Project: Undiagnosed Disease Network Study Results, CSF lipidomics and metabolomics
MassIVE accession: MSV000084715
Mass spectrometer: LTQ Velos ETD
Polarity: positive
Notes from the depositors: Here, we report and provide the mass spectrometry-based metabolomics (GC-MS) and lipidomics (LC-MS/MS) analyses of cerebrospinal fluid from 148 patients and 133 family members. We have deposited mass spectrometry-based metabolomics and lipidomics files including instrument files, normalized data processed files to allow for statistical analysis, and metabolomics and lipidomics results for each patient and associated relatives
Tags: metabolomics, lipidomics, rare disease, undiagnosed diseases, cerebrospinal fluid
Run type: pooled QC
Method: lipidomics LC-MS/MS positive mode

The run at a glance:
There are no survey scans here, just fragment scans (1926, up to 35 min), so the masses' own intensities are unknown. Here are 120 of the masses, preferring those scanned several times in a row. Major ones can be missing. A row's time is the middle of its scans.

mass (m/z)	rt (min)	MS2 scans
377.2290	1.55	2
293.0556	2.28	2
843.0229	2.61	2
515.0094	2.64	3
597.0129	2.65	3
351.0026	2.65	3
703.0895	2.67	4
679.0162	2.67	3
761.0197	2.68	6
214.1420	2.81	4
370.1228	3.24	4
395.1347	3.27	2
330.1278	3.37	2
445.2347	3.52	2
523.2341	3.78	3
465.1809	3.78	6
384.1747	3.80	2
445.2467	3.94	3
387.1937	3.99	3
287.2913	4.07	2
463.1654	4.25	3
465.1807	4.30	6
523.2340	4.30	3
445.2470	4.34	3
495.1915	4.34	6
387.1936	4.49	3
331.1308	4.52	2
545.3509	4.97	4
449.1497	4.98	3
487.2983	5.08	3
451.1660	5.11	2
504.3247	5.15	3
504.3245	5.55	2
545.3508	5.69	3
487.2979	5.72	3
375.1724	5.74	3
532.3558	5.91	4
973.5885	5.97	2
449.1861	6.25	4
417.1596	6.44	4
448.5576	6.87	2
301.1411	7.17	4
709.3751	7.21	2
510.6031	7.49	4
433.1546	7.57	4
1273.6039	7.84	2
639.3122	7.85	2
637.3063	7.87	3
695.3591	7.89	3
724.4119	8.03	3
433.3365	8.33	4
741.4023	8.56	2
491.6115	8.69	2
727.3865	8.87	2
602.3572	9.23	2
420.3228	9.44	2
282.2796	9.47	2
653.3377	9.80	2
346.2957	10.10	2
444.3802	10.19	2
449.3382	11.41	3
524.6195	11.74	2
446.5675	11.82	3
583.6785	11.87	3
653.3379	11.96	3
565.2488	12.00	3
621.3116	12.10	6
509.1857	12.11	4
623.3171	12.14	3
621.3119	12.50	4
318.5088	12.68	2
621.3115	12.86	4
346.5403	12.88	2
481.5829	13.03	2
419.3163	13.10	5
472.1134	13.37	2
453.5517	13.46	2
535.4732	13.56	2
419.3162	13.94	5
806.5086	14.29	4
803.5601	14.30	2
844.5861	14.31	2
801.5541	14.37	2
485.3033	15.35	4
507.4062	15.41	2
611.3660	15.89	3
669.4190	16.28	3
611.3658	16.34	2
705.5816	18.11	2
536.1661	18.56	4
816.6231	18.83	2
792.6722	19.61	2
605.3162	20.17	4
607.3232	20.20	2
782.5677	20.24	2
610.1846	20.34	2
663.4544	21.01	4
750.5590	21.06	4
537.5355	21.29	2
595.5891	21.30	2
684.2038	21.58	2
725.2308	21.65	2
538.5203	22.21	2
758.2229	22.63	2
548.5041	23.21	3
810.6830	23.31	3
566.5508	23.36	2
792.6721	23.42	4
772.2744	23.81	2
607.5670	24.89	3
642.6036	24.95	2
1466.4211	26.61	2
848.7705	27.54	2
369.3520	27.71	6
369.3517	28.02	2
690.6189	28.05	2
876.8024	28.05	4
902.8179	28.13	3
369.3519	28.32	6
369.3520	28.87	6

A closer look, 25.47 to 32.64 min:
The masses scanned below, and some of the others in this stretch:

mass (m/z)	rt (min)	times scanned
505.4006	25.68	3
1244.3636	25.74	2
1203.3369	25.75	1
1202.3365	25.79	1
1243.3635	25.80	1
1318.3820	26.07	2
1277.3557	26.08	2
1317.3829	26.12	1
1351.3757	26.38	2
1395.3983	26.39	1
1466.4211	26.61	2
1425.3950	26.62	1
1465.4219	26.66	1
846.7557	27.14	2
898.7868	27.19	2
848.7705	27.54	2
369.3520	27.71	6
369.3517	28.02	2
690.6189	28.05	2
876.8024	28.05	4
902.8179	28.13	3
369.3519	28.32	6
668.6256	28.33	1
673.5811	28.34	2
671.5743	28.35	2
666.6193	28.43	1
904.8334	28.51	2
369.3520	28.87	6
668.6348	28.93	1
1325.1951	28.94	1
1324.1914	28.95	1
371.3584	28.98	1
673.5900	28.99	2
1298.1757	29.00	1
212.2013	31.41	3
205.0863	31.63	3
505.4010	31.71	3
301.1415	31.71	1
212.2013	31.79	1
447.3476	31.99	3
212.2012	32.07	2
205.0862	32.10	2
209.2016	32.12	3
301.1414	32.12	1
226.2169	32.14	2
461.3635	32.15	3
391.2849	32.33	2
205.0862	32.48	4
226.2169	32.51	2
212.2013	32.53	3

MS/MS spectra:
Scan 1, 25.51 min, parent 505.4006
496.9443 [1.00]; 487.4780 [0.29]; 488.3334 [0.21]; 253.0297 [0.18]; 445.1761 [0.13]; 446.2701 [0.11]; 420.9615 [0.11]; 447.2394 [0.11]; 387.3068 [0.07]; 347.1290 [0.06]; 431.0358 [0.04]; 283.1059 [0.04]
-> Best ion formula, uncertain: C30H53N2O4+. A better scan would help confirm this. Some main peaks are unassigned, so the spectrum may be mixed.

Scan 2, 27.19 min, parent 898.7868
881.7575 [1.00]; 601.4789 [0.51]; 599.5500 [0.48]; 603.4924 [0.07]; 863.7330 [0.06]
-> The ion is C57H104NO6+. Class: Glycerolipids.
Fragment ions: 881.7575 C57H101O6+ loss of NH3

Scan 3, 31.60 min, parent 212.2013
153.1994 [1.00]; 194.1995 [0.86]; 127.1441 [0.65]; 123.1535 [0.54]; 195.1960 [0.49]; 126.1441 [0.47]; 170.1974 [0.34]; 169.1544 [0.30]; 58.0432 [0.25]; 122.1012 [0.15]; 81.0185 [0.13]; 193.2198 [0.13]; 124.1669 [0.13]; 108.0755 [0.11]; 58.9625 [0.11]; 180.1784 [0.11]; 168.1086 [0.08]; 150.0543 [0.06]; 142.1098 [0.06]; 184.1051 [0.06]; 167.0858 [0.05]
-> The ion is C13H26NO+. A better scan would help confirm this. Some main peaks are unassigned, so the spectrum may be mixed.

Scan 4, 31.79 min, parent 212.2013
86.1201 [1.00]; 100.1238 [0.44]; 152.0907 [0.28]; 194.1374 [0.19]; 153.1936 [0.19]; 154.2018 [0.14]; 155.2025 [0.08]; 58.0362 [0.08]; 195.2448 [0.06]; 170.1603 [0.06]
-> Best ion formula, uncertain: C13H26NO+. A better scan would help confirm this. Some main peaks are unassigned, so the spectrum may be mixed.

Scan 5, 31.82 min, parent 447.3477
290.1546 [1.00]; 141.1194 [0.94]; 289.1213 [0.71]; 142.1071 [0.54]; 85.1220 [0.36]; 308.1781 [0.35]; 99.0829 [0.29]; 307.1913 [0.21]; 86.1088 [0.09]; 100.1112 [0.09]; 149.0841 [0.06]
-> Best ion formula, uncertain: C28H47O4+. A better scan would help confirm this. Some main peaks are unassigned, so the spectrum may be mixed.

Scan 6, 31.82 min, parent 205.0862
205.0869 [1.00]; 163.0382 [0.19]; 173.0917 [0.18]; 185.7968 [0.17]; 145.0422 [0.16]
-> Best ion formula, uncertain: C12H13O3+. A better scan would help confirm this.

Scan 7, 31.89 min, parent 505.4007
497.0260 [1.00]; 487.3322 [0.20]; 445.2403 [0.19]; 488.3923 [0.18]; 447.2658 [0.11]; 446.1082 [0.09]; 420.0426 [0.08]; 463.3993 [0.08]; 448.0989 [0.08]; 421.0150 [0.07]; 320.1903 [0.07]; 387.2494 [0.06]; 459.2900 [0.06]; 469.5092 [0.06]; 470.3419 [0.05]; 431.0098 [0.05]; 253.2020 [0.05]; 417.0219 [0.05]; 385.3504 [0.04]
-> Best ion formula, uncertain: C30H53N2O4+. A better scan would help confirm this. Some main peaks are unassigned, so the spectrum may be mixed.

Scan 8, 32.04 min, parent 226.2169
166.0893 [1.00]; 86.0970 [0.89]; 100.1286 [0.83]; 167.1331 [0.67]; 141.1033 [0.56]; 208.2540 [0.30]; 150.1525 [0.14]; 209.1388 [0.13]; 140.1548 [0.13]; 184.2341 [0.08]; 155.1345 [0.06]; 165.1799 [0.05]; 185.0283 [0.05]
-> Best ion formula, uncertain: C14H28NO+. A better scan would help confirm this. Some main peaks are unassigned, so the spectrum may be mixed.

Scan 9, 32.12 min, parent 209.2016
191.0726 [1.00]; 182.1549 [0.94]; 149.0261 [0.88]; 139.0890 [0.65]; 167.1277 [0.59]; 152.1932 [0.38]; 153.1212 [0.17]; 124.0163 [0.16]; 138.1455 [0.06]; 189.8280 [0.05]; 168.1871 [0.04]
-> Best ion formula, uncertain: C13H25N2+. A better scan would help confirm this. Some main peaks are unassigned, so the spectrum may be mixed.

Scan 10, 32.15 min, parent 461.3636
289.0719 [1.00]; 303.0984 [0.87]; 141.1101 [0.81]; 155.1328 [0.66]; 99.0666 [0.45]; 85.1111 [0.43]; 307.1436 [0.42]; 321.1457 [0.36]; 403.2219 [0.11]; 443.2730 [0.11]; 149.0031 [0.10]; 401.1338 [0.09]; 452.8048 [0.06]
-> Best ion formula, uncertain: C29H49O4+. Another ion of the same compound would help confirm this. Some main peaks are unassigned, so the spectrum may be mixed.

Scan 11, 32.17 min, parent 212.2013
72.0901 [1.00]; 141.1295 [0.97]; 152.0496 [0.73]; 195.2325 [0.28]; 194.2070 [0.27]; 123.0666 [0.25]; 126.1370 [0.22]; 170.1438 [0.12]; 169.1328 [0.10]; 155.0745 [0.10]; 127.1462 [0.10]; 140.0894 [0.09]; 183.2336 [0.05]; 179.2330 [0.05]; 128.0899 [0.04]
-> Best ion formula, uncertain: C13H26NO+. A better scan would help confirm this. Some main peaks are unassigned, so the spectrum may be mixed.

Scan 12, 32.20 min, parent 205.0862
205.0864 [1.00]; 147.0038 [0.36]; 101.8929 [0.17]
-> Best ion formula, uncertain: C12H13O3+. A better scan would help confirm this.

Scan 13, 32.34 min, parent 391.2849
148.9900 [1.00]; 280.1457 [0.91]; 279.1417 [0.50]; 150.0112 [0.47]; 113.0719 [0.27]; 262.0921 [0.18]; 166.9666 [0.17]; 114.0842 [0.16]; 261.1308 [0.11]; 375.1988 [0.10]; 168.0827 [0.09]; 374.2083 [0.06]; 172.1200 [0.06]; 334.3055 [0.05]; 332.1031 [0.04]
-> Best ion formula, uncertain: C24H39O4+. A better scan would help confirm this. Some main peaks are unassigned, so the spectrum may be mixed.

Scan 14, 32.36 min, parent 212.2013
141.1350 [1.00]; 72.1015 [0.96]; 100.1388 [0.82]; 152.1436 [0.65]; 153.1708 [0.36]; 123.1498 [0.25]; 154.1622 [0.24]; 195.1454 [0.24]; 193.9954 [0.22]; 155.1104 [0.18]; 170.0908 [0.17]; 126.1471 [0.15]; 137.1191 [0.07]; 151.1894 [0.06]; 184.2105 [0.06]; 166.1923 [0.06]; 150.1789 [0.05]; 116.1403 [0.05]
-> Best ion formula, uncertain: C13H26NO+. Some main peaks are unassigned, so the spectrum may be mixed.

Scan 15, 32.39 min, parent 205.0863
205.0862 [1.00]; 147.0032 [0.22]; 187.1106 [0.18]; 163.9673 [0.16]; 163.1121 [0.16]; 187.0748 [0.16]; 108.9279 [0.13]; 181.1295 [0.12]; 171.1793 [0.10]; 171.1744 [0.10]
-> Best ion formula, uncertain: C12H13O3+. A better scan would help confirm this.

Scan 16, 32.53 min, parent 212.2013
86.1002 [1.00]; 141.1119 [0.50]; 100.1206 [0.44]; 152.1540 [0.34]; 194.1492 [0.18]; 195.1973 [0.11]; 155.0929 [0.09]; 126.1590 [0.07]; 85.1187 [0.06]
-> Best ion formula, uncertain: C13H26NO+. A better scan would help confirm this. Some main peaks are unassigned, so the spectrum may be mixed.

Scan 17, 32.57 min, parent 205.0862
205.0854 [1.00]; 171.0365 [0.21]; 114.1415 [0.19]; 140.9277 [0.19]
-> Best ion formula, uncertain: C12H13O3+.

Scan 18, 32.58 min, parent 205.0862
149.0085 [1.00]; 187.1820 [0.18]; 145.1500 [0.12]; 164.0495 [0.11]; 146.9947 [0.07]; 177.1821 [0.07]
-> Best ion formula, uncertain: C12H13O3+. A better scan would help confirm this. Some main peaks are unassigned, so the spectrum may be mixed.

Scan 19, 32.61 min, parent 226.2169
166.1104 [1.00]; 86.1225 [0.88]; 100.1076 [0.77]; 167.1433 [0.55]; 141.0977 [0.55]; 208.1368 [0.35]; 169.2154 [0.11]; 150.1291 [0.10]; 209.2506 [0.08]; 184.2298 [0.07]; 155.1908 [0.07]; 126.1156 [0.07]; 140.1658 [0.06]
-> Best ion formula, uncertain: C14H28NO+. A better scan would help confirm this. Some main peaks are unassigned, so the spectrum may be mixed.

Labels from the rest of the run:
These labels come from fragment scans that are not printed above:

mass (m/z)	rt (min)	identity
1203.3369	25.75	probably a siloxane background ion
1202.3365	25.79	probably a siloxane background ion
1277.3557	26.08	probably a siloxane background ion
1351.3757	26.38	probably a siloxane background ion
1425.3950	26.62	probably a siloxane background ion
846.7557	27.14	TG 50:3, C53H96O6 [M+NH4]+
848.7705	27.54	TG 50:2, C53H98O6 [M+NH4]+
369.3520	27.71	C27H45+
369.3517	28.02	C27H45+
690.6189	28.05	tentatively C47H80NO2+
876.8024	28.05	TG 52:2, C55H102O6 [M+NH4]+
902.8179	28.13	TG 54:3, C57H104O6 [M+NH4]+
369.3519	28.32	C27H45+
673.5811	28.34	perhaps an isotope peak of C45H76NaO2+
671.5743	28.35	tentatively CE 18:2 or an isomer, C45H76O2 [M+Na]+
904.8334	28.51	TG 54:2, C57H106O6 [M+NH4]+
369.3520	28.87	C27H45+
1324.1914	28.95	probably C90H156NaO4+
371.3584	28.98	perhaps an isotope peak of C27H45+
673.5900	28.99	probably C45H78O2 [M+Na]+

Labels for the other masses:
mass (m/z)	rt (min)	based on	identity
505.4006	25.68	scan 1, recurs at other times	tentatively C30H53N2O4+ (the spectrum may be mixed) (perhaps background, or a peak's tail)
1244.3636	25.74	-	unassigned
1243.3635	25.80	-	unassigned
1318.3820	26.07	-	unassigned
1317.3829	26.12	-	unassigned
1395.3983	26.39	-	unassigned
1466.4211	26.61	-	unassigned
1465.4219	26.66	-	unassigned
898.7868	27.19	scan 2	C57H104NO6+
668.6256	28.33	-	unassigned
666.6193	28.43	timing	probably [M+NH4]+ of the molecule that gives 671.5743 (tentatively CE 18:2 or an isomer)
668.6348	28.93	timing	probably [M+NH4]+ of the molecule that gives 673.5900 (C45H78O2)
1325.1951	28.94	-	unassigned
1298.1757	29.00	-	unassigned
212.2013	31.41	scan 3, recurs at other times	probably C13H26NO+ (the spectrum may be mixed) (perhaps background, or a peak's tail)
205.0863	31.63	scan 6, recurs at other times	tentatively C12H13O3+ (perhaps background, or a peak's tail)
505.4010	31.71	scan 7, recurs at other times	tentatively C30H53N2O4+ (the spectrum may be mixed) (perhaps background, or a peak's tail)
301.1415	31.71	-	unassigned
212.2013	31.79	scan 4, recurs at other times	tentatively C13H26NO+ (the spectrum may be mixed) (perhaps background, or a peak's tail)
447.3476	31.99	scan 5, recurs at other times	tentatively C28H47O4+ (the spectrum may be mixed) (perhaps background, or a peak's tail)
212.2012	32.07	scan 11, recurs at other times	tentatively C13H26NO+ (the spectrum may be mixed) (perhaps background, or a peak's tail)
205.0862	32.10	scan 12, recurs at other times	tentatively C12H13O3+ (perhaps background, or a peak's tail)
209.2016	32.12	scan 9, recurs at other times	tentatively C13H25N2+ (the spectrum may be mixed) (perhaps background, or a peak's tail)
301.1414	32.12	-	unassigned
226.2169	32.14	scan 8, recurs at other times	tentatively C14H28NO+ (the spectrum may be mixed) (perhaps background, or a peak's tail)
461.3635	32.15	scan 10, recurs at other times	tentatively C29H49O4+ (the spectrum may be mixed) (perhaps background, or a peak's tail)
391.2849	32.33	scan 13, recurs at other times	tentatively C24H39O4+ (the spectrum may be mixed) (perhaps background, or a peak's tail)
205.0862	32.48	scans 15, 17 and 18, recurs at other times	tentatively C12H13O3+ (perhaps background, or a peak's tail)
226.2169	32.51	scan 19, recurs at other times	tentatively C14H28NO+ (the spectrum may be mixed) (perhaps background, or a peak's tail)
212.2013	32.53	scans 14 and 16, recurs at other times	tentatively C13H26NO+ (the spectrum may be mixed) (perhaps background, or a peak's tail)

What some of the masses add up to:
- At 28.35 min, 2 masses probably come from one molecule, tentatively CE 18:2 or an isomer (C45H76O2): 671.5743 [M+Na]+ and 666.6193 [M+NH4]+.
- At 28.99 min, 2 masses probably come from one molecule, C45H78O2: 673.5900 [M+Na]+ and 668.6348 [M+NH4]+.